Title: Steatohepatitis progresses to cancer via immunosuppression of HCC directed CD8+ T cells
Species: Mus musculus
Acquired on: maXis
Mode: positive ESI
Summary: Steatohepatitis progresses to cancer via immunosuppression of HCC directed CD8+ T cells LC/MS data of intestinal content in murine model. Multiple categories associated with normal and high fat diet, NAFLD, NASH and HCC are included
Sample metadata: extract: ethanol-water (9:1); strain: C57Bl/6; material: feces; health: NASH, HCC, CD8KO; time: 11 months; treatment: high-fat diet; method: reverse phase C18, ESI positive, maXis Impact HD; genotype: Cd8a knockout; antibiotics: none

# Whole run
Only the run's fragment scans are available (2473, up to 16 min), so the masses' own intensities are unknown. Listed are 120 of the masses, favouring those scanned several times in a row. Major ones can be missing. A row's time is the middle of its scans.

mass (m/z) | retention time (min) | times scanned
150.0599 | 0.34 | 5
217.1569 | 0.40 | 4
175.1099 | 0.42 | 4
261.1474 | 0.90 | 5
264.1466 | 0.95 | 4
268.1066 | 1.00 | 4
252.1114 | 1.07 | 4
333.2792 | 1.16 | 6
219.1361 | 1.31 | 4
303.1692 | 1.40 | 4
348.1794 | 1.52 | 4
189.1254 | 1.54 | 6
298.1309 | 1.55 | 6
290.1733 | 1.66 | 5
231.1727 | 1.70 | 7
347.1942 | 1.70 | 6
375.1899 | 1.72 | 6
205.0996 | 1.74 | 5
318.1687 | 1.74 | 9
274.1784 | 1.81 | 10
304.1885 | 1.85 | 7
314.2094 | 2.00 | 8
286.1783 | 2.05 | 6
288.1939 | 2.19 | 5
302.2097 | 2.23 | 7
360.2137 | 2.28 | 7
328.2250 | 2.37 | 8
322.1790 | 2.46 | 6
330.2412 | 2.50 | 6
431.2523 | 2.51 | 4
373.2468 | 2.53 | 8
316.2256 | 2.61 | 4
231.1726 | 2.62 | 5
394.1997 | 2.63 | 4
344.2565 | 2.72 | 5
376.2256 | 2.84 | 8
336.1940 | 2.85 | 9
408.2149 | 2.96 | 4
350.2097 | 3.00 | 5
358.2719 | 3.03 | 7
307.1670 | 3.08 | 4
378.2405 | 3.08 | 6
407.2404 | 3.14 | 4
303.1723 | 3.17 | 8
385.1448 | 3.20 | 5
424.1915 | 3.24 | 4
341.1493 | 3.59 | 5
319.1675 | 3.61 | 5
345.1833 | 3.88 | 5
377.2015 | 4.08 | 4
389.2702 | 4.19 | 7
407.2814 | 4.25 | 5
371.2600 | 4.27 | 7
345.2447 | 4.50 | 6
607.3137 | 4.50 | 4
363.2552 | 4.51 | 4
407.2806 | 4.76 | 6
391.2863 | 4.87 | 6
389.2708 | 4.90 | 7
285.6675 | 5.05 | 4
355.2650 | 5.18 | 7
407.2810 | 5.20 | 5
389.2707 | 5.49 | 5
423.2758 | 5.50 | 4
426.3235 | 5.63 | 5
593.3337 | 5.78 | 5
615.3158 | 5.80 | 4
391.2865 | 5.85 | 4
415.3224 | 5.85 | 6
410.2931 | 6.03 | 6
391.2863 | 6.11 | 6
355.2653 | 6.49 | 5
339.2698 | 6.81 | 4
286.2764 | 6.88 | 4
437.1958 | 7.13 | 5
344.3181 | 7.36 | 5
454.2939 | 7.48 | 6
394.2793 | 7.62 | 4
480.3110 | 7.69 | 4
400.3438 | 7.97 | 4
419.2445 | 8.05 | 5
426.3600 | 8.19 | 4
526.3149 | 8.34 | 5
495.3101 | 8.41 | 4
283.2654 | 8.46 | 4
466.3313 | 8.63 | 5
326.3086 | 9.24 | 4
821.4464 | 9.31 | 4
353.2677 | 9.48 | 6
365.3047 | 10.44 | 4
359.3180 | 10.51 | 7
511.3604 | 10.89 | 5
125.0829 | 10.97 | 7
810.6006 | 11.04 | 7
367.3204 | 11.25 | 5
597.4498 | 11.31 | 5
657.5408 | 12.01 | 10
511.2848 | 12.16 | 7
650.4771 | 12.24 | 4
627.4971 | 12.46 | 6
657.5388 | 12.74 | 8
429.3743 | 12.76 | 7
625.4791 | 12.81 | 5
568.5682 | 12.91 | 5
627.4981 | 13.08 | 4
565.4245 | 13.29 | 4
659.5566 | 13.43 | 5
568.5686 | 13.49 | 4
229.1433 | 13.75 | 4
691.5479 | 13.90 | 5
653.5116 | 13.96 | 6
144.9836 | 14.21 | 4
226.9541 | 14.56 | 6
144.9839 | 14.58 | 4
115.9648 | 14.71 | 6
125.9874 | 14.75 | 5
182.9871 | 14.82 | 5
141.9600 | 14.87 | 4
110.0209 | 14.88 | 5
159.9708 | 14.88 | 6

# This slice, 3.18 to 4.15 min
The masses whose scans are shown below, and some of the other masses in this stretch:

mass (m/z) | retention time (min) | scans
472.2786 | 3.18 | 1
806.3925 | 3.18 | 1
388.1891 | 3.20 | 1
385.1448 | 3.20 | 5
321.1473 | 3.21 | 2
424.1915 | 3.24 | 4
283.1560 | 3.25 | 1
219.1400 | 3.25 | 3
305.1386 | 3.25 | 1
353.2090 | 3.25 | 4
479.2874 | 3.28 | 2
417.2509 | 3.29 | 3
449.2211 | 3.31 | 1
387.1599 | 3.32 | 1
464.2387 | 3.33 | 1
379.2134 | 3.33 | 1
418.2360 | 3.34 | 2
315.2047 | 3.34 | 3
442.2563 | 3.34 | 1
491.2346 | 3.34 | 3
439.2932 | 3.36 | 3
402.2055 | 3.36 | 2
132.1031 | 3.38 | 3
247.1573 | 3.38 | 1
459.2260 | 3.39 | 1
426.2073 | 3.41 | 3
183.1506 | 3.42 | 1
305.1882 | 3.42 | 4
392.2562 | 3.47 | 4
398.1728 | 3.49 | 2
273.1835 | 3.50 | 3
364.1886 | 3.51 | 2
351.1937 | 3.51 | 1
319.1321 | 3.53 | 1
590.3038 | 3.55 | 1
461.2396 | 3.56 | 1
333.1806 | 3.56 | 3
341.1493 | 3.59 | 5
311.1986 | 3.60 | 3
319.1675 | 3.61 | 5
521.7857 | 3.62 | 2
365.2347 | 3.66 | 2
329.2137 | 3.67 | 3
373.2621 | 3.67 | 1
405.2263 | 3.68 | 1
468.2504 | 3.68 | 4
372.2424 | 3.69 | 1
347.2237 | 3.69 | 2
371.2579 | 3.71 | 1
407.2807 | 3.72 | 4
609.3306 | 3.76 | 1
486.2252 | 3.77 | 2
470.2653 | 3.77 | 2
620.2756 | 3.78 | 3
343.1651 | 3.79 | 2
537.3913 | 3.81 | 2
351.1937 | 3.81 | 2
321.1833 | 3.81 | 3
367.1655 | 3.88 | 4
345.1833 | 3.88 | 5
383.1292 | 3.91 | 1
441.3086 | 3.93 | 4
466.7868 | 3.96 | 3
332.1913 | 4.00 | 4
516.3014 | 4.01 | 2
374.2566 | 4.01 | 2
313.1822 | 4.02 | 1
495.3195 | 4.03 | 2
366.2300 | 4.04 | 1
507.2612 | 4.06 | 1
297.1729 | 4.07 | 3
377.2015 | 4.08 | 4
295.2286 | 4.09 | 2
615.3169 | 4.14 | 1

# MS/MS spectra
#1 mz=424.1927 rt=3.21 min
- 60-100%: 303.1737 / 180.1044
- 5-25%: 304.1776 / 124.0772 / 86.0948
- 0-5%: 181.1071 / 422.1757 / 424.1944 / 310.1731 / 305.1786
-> Fragments with one fitting formula: 124.0772 C7H10NO+, 86.0948 C5H12N+.

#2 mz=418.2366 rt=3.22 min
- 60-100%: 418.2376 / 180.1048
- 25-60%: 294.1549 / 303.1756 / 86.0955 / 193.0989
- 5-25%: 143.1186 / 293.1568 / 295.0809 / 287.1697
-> Fragments with one fitting formula: 86.0955 C5H12N+. Often a marker: 86.0955 (leucine or isoleucine immonium); isomers are possible.

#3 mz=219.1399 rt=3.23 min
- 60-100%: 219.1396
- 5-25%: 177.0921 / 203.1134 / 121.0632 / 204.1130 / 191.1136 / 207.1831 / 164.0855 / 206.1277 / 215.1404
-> Tentative composition C14H19O2+. This scan alone may not settle the call.

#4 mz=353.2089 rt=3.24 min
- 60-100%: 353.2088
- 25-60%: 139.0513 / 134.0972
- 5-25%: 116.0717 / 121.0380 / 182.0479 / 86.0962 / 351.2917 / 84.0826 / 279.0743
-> Fragments with one fitting formula: 116.0717 C5H10NO2+, 86.0962 C5H12N+. Often a marker: 86.0962 (leucine or isoleucine immonium); isomers are possible.

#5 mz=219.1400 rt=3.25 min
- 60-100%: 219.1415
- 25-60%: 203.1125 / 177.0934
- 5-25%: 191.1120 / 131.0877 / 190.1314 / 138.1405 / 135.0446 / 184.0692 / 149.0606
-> Neutral losses: C3H6 to 177.0934.

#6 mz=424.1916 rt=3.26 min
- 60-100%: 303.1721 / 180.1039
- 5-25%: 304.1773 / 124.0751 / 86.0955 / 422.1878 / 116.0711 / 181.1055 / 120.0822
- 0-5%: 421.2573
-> Fragments with one fitting formula: 116.0711 C5H10NO2+, 86.0955 C5H12N+.

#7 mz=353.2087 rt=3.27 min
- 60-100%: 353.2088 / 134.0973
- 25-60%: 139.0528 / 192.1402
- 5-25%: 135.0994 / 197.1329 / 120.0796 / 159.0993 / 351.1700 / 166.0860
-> No annotation.

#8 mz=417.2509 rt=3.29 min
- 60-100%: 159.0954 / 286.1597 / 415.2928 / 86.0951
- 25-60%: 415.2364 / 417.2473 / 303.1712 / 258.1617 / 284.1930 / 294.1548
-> Fragments with one fitting formula: 86.0951 C5H12N+. Often a marker: 86.0951 (leucine or isoleucine immonium); isomers are possible.

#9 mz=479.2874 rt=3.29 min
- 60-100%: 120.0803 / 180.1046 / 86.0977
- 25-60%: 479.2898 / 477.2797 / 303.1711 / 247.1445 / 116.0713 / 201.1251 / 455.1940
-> Fragments with one fitting formula: 116.0713 C5H10NO2+, 86.0977 C5H12N+. Often a marker: 86.0977 (leucine or isoleucine immonium); isomers are possible.

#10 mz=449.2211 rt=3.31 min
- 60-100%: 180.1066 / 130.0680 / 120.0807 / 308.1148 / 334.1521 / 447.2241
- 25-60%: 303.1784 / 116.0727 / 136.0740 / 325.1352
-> No annotation.

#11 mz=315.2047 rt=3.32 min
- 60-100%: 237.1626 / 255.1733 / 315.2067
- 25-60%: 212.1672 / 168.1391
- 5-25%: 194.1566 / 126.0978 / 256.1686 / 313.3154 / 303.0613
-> Unassigned.

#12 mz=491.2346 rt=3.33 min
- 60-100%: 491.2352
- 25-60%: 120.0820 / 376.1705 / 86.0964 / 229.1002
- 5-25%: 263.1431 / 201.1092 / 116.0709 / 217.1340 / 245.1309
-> C24H35N4O5S+; most likely C24H34N4O5S as [M+H]+. No structure assigned. (p = 0.88). Likely class: Polypeptides.
Annotated peaks:
- 491.2352 C24H35N4O5S+ precursor
- 376.1705 C19H26N3O3S+
- 217.1340 C13H17N2O+
- 120.0820 C8H10N+
- 116.0709 C5H10NO2+
- 86.0964 C5H12N+
Chance of each structure for C24H34N4O5S [M+H]+:
- CSCCC(N)C(=O)N1CCCC1C(=O)NC(Cc1ccccc1)C(=O)N1CCCC1C(=O)O (in silico) (0.22)
- not listed (0.78)

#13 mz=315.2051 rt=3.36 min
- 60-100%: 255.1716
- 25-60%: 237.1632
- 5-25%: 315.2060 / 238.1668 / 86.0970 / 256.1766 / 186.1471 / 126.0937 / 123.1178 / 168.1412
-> Ranked ion formulas (unconfirmed): C19H27N2O2+ 0.65. Top candidate: [M+H]+ of C19H26N2O2. Assuming C19H27N2O2+: peaks explained: 255.1716 C18H23O+, 237.1632 C18H21+, 186.1471 C10H20NO2+, 123.1178 C9H15+, 86.0970 C5H12N+.

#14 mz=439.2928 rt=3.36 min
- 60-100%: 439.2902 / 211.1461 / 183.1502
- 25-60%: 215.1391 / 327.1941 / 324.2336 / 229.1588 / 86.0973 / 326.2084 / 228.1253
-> C22H39N4O5+; most likely C22H38N4O5 as [M+H]+. No structure assigned. (p = 0.95).
Annotated peaks:
- 439.2902 C22H39N4O5+ precursor
- 229.1588 C16H21O+
- 215.1391 C10H19N2O3+
- 183.1502 C10H19N2O+
- 86.0973 C5H12N+
Chance of each structure for C22H38N4O5 [M+H]+:
- CCC(C)C(N)C(=O)N1CCCC1C(=O)NC(CC(C)C)C(=O)N1CCCC1C(=O)O (in silico) (0.05)
- CC(C)CC(N)C(=O)N1CCCC1C(=O)NC(CC(C)C)C(=O)N1CCCC1C(=O)O (in silico) (0.04)
- CCC(C)C(NC(=O)C1CCCN1C(=O)C(N)CC(C)C)C(=O)N1CCCC1C(=O)O (in silico) (0.03)
- not listed (0.88)

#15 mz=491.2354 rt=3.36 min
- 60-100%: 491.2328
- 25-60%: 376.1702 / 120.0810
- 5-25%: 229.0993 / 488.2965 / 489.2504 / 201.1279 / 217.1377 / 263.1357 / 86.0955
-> Tentative composition C24H35N4O5S+. This scan alone may not settle the call. (p = 0.77).
Annotated peaks:
- 491.2328 C24H35N4O5S+ precursor
- 376.1702 C19H26N3O3S+
- 263.1357 C9H19N4O5+
- 217.1377 C10H21N2OS+
- 201.1279 C14H17O+
- 120.0810 C8H10N+
- 86.0955 C5H12N+
Chance of each structure for C24H34N4O5S [M+H]+:
- CSCCC(N)C(=O)N1CCCC1C(=O)NC(Cc1ccccc1)C(=O)N1CCCC1C(=O)O (in silico) (0.08)
- CSCCC(NC(=O)C1CCCN1)C(=O)NC(Cc1ccccc1)C(=O)N1CCCC1C(=O)O (in silico) (0.03)
- not listed (0.89)

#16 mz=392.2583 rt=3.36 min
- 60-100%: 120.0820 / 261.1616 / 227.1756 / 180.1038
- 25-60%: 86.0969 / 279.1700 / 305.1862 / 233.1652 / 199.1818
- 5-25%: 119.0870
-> Tentative composition C21H34N3O4+. This scan alone may not settle the call. (p = 0.74).
Annotated peaks:
- 305.1862 C17H25N2O3+
- 279.1700 C15H23N2O3+
- 233.1652 C14H21N2O+
- 227.1756 C12H23N2O2+
- 199.1818 C11H23N2O+
- 180.1038 C10H14NO2+
- 120.0820 C8H10N+
- 119.0870 C9H11+
- 86.0969 C5H12N+

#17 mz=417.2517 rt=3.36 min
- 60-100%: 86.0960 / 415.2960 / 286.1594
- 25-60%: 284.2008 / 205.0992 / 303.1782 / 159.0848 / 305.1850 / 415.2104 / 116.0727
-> C22H33N4O4+; most likely C22H32N4O4 as [M+H]+. No structure assigned. This scan alone may not settle the call. (p = 0.81).
Annotated peaks:
- 305.1850 C17H25N2O3+
- 303.1782 C16H23N4O2+
- 286.1594 C21H20N+
- 284.2008 C19H26NO+
- 86.0960 C5H12N+
Chance of each structure for C22H32N4O4 [M+H]+:
- CC(C)CC(NC(=O)C(NC(=O)C(N)Cc1c[nH]c2ccccc12)C(C)C)C(=O)O (0.10)
- CCC(C)C(NC(=O)C(NC(=O)C(N)Cc1c[nH]c2ccccc12)C(C)C)C(=O)O (0.07)
- not listed (0.83)

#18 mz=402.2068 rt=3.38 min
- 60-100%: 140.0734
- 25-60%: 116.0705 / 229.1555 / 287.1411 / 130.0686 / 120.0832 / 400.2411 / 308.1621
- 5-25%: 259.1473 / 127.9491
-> Tentative composition C21H28N3O5+. This scan alone may not settle the call.

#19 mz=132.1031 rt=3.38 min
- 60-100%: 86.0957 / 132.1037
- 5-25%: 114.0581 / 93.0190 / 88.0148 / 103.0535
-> Fragments with one fitting formula: 86.0957 C5H12N+. Often a marker: 86.0957 (leucine or isoleucine immonium); isomers are possible. Ranked ion formulas (unconfirmed): C6H14NO2+ 0.21.

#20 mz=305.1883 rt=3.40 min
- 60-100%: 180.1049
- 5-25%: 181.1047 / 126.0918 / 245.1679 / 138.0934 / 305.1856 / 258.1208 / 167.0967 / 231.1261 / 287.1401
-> Tentative composition C17H25N2O3+. This scan alone may not settle the call. Some main peaks are unassigned, so the spectrum may be mixed.

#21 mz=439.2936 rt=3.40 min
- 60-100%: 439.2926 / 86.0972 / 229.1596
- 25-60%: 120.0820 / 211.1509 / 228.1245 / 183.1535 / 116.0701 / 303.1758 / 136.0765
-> C22H39N4O5+; most likely C22H38N4O5 as [M+H]+. No structure assigned. (p = 0.86). Likely class: Polypeptides. This scan alone may not settle the call.
Annotated peaks:
- 439.2926 C22H39N4O5+ precursor
- 229.1596 C16H21O+
- 228.1245 C11H18NO4+
- 136.0765 C8H10NO+
- 120.0820 C8H10N+
- 116.0701 C5H10NO2+
- 86.0972 C5H12N+
Chance of each structure for C22H38N4O5 [M+H]+:
- CCC(C)C(N)C(=O)N1CCCC1C(=O)NC(CC(C)C)C(=O)N1CCCC1C(=O)O (in silico) (0.06)
- CC(C)CC(N)C(=O)N1CCCC1C(=O)NC(CC(C)C)C(=O)N1CCCC1C(=O)O (in silico) (0.05)
- CCC(C)C(NC(=O)C1CCCN1C(=O)C(N)CC(C)C)C(=O)N1CCCC1C(=O)O (in silico) (0.03)
- not listed (0.86)

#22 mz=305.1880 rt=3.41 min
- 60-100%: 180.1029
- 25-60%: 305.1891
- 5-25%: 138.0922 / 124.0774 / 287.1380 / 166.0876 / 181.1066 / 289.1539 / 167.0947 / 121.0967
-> Tentative composition C17H25N2O3+. This scan alone may not settle the call. (p = 0.72).
Annotated peaks:
- 305.1891 C17H25N2O3+ precursor
- 289.1539 C16H21N2O3+
- 180.1029 C10H14NO2+
- 166.0876 C9H12NO2+
- 138.0922 C8H12NO+
- 121.0967 C4H13N2O2+

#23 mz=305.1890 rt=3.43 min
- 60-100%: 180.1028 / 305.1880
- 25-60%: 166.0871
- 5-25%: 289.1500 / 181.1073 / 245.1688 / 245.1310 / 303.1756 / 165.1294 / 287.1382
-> C17H25N2O3+; most likely C17H24N2O3 as [M+H]+. No structure assigned. This scan alone may not settle the call. (p = 0.78).
Annotated peaks:
- 305.1880 C17H25N2O3+ precursor
- 245.1310 C14H17N2O2+
- 180.1028 C10H14NO2+
- 166.0871 C9H12NO2+

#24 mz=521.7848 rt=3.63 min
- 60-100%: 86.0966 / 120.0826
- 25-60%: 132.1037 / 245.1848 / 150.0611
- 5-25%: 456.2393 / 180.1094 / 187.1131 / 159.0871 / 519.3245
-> Fragments with one fitting formula: 86.0966 C5H12N+. Often a marker: 86.0966 (leucine or isoleucine immonium); isomers are possible.

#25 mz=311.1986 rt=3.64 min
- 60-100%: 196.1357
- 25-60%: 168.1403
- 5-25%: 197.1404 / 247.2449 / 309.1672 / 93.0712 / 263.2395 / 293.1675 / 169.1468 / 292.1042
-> Tentative composition C16H27N2O4+. This scan alone may not settle the call. Some main peaks are unassigned, so the spectrum may be mixed.

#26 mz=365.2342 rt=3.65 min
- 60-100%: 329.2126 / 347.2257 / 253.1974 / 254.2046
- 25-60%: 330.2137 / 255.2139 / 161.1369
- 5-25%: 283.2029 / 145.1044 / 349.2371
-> Tentative composition C21H33O5+.

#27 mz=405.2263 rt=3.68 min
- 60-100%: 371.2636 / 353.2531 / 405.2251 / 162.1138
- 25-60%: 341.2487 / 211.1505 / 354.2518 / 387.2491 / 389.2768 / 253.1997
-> Tentative composition C21H34NaO6+. This ion alone may not settle the call. Some main peaks are unassigned, so the spectrum may be mixed.

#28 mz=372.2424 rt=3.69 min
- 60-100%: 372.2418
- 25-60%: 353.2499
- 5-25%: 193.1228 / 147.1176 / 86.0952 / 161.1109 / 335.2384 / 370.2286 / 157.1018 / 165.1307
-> Fragments with one fitting formula: 86.0952 C5H12N+. Often a marker: 86.0952 (leucine or isoleucine immonium); isomers are possible.

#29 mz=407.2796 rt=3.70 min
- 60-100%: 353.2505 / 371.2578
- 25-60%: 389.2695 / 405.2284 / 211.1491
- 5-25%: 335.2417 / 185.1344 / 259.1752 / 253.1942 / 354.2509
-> The ion is C24H39O5+. (p = 1.00). Likely class: Steroids and steroid derivatives.
Annotated peaks:
- 389.2695 C24H37O4+
- 371.2578 C24H35O3+
- 353.2505 C24H33O2+
- 211.1491 C16H19+
- 185.1344 C14H17+

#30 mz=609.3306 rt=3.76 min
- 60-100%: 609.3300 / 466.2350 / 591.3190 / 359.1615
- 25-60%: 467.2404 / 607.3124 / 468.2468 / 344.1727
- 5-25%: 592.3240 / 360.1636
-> C33H45N4O7+; most likely C33H44N4O7 as [M+H]+. No structure assigned. (p = 0.96). Likely class: Tetrapyrroles and derivatives.
Annotated peaks:
- 609.3300 C33H45N4O7+ precursor
- 591.3190 C33H43N4O6+
- 468.2468 C26H34N3O5+
- 467.2404 C28H35O6+

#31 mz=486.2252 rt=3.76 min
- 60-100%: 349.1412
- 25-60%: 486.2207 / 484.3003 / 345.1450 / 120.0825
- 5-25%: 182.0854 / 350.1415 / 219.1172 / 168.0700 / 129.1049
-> Unknown.

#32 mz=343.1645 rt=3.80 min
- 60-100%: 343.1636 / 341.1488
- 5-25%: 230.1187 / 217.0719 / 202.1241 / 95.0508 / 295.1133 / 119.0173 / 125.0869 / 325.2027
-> Tentative composition C19H23N2O4+. This scan alone may not settle the call.

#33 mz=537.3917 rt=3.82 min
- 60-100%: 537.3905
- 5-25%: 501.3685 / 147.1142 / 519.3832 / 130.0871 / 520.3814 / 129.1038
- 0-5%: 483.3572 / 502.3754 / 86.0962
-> C30H53N2O6+; most likely C30H52N2O6 as [M+H]+. No structure assigned. (p = 0.91). Likely class: Steroids and steroid derivatives.
Annotated peaks:
- 537.3905 C30H53N2O6+ precursor
- 519.3832 C30H51N2O5+
- 501.3685 C30H49N2O4+
- 483.3572 C30H47N2O3+
- 147.1142 C6H15N2O2+
- 130.0871 C6H12NO2+
- 129.1038 C6H13N2O+
- 86.0962 C5H12N+

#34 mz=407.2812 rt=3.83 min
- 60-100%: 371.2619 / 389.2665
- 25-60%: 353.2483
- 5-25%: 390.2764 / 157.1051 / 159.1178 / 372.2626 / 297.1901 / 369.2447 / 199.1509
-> The ion is C24H39O5+. (p = 1.00).
Annotated peaks:
- 389.2665 C24H37O4+
- 371.2619 C24H35O3+
- 353.2483 C24H33O2+
- 159.1178 C12H15+

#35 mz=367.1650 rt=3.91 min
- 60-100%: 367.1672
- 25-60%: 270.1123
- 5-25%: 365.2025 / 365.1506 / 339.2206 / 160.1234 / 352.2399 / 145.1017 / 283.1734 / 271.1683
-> Fragments with one fitting formula: 145.1017 C11H13+.

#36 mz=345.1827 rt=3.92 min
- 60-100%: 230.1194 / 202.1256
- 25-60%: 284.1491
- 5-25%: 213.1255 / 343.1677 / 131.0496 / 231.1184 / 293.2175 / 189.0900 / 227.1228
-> Tentative composition C19H25N2O4+. This scan alone may not settle the call.

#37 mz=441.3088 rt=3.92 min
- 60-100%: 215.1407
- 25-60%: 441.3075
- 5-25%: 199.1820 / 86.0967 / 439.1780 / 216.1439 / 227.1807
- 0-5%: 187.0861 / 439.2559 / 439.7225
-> C22H41N4O5+; most likely C22H40N4O5 as [M+H]+. No structure assigned. (p = 0.94). Likely class: Polypeptides.
Annotated peaks:
- 441.3075 C22H41N4O5+ precursor
- 227.1807 C17H23+
- 199.1820 C11H23N2O+
- 187.0861 C11H11N2O+
- 86.0967 C5H12N+
Chance of each structure for C22H40N4O5 [M+H]+:
- CC(C)CC(N)C(=O)NC(CC(C)C)C(=O)N1CCCC1C(=O)NC(C(=O)O)C(C)C (in silico) (0.05)
- CCC(C)C(NC(=O)C(N)CC(C)C)C(=O)N1CCCC1C(=O)NC(C(=O)O)C(C)C (in silico) (0.03)
- CCC(C)C(N)C(=O)NC(CC(C)C)C(=O)N1CCCC1C(=O)NC(C(=O)O)C(C)C (in silico) (0.03)
- not listed (0.89)

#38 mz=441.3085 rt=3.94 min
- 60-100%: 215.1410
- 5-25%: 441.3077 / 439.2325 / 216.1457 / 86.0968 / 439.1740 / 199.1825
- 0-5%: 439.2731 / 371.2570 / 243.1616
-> C22H41N4O5+; most likely C22H40N4O5 as [M+H]+. No structure assigned. (p = 0.92). Likely class: Polypeptides.
Annotated peaks:
- 441.3077 C22H41N4O5+ precursor
- 199.1825 C11H23N2O+
- 86.0968 C5H12N+
Chance of each structure for C22H40N4O5 [M+H]+:
- CC(C)CC(N)C(=O)NC(CC(C)C)C(=O)N1CCCC1C(=O)NC(C(=O)O)C(C)C (in silico) (0.05)
- CCC(C)C(NC(=O)C(N)CC(C)C)C(=O)N1CCCC1C(=O)NC(C(=O)O)C(C)C (in silico) (0.03)
- CCC(C)C(N)C(=O)NC(CC(C)C)C(=O)N1CCCC1C(=O)NC(C(=O)O)C(C)C (in silico) (0.03)
- not listed (0.89)

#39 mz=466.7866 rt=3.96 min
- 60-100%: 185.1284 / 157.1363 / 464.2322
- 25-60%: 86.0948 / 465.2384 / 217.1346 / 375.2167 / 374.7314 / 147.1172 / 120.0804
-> Fragments with one fitting formula: 147.1172 C11H15+, 86.0948 C5H12N+. Often a marker: 86.0948 (leucine or isoleucine immonium); isomers are possible.

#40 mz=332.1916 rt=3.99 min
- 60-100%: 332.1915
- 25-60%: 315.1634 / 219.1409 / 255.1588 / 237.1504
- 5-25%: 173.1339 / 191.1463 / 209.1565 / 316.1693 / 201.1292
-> The ion is C16H30NO4S+. (p = 0.90).
Annotated peaks:
- 332.1915 C16H30NO4S+ precursor
- 315.1634 C16H27O4S+
- 255.1588 C14H23O4+
- 219.1409 C11H23O2S+
- 191.1463 C10H23OS+

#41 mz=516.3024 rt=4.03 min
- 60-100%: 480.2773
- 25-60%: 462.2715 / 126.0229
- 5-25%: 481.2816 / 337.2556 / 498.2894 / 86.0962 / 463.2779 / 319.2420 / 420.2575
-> C26H45NO7S, [M+H]+: taurohyocholic acid or an isomer (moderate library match). CC(CCC(=O)NCCS(=O)(=O)O)C1CCC2C3C(O)C(O)C4CC(O)CCC4(C)C3CCC12C.
Annotated peaks:
- 498.2894 C26H44NO6S+
- 480.2773 C26H42NO5S+
- 462.2715 C26H40NO4S+
- 126.0229 C2H8NO3S+

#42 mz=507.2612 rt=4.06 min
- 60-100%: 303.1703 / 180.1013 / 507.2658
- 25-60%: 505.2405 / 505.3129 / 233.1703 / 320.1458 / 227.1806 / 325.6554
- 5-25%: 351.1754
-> Unknown.

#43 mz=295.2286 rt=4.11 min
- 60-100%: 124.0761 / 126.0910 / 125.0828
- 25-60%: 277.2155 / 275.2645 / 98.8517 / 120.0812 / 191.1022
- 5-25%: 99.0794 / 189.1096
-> Unknown.

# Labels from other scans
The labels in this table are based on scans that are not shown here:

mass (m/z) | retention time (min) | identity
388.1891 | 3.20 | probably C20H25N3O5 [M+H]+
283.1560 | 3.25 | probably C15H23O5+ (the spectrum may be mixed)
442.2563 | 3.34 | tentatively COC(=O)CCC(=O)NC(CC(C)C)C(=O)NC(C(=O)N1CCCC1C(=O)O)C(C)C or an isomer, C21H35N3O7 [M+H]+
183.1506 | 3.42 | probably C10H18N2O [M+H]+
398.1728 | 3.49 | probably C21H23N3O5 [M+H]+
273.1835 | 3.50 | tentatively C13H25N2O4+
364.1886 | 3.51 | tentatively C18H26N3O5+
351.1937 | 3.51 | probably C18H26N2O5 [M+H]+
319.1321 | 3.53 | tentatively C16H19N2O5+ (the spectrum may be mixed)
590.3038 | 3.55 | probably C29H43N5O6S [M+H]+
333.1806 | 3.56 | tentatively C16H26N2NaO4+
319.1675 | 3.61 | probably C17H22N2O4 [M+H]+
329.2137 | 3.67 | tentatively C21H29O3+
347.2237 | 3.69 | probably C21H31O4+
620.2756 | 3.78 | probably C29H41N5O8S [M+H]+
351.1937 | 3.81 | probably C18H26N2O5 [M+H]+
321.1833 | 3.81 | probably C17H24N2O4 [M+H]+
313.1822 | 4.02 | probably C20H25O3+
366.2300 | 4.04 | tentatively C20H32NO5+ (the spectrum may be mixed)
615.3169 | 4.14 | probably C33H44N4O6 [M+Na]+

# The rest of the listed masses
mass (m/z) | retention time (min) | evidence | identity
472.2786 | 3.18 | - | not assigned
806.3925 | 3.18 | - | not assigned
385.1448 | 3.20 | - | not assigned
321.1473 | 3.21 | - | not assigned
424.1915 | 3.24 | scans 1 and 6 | not assigned
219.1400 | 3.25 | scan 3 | tentatively C14H19O2+
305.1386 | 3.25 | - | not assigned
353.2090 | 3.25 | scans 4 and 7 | not assigned
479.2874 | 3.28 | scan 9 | not assigned
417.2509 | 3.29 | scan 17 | probably C22H32N4O4 [M+H]+
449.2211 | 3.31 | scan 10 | not assigned
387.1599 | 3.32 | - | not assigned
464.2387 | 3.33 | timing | probably [M+Na]+ of the molecule that gives 442.2563 (C21H35N3O7)
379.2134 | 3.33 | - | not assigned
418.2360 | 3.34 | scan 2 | not assigned
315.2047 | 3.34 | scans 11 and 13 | not assigned
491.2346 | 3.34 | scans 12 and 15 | probably C24H34N4O5S [M+H]+
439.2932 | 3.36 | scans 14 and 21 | probably C22H38N4O5 [M+H]+
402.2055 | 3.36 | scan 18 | tentatively C21H28N3O5+
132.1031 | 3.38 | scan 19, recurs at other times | not assigned (perhaps background, or a peak's tail)
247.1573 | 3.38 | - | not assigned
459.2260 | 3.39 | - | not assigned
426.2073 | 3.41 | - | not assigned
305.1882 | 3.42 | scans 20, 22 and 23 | probably C17H24N2O3 [M+H]+
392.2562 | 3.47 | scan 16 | tentatively C21H34N3O4+
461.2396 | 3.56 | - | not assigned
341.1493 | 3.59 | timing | probably [M+Na]+ of the molecule that gives 319.1675 (C17H22N2O4)
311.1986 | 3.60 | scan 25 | tentatively C16H27N2O4+ (the spectrum may be mixed)
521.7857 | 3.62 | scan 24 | not assigned
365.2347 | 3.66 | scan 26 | tentatively C21H33O5+
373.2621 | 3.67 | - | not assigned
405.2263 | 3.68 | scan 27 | tentatively C21H34NaO6+ (the spectrum may be mixed)
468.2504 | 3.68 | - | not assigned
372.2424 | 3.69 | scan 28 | not assigned
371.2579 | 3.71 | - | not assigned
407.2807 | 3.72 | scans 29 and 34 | C24H39O5+
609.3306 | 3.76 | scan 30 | probably C33H44N4O7 [M+H]+
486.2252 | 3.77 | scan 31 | not assigned
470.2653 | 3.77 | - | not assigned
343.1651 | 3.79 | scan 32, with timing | tentatively C19H23N2O4+, though it may just be [M+Na]+ of the molecule that gives 321.1833 (C17H24N2O4)
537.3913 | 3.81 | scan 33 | probably C30H52N2O6 [M+H]+
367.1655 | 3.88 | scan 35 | not assigned
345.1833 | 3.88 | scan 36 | tentatively C19H25N2O4+
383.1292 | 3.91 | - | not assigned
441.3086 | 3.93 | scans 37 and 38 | probably C22H40N4O5 [M+H]+
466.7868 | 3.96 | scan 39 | not assigned
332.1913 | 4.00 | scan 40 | C16H30NO4S+
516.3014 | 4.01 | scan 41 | tentatively taurohyocholic acid or an isomer, C26H45NO7S [M+H]+
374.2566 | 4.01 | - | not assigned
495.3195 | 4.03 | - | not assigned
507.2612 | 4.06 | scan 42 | not assigned
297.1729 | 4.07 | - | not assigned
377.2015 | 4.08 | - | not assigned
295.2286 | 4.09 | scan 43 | not assigned

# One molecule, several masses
- At 3.34 min, 2 masses probably come from one molecule, tentatively COC(=O)CCC(=O)NC(CC(C)C)C(=O)NC(C(=O)N1CCCC1C(=O)O)C(C)C or an isomer (C21H35N3O7): 442.2563 [M+H]+ and 464.2387 [M+Na]+.
- At 3.61 min, 2 masses probably come from one molecule, C17H22N2O4: 319.1675 [M+H]+ and 341.1493 [M+Na]+.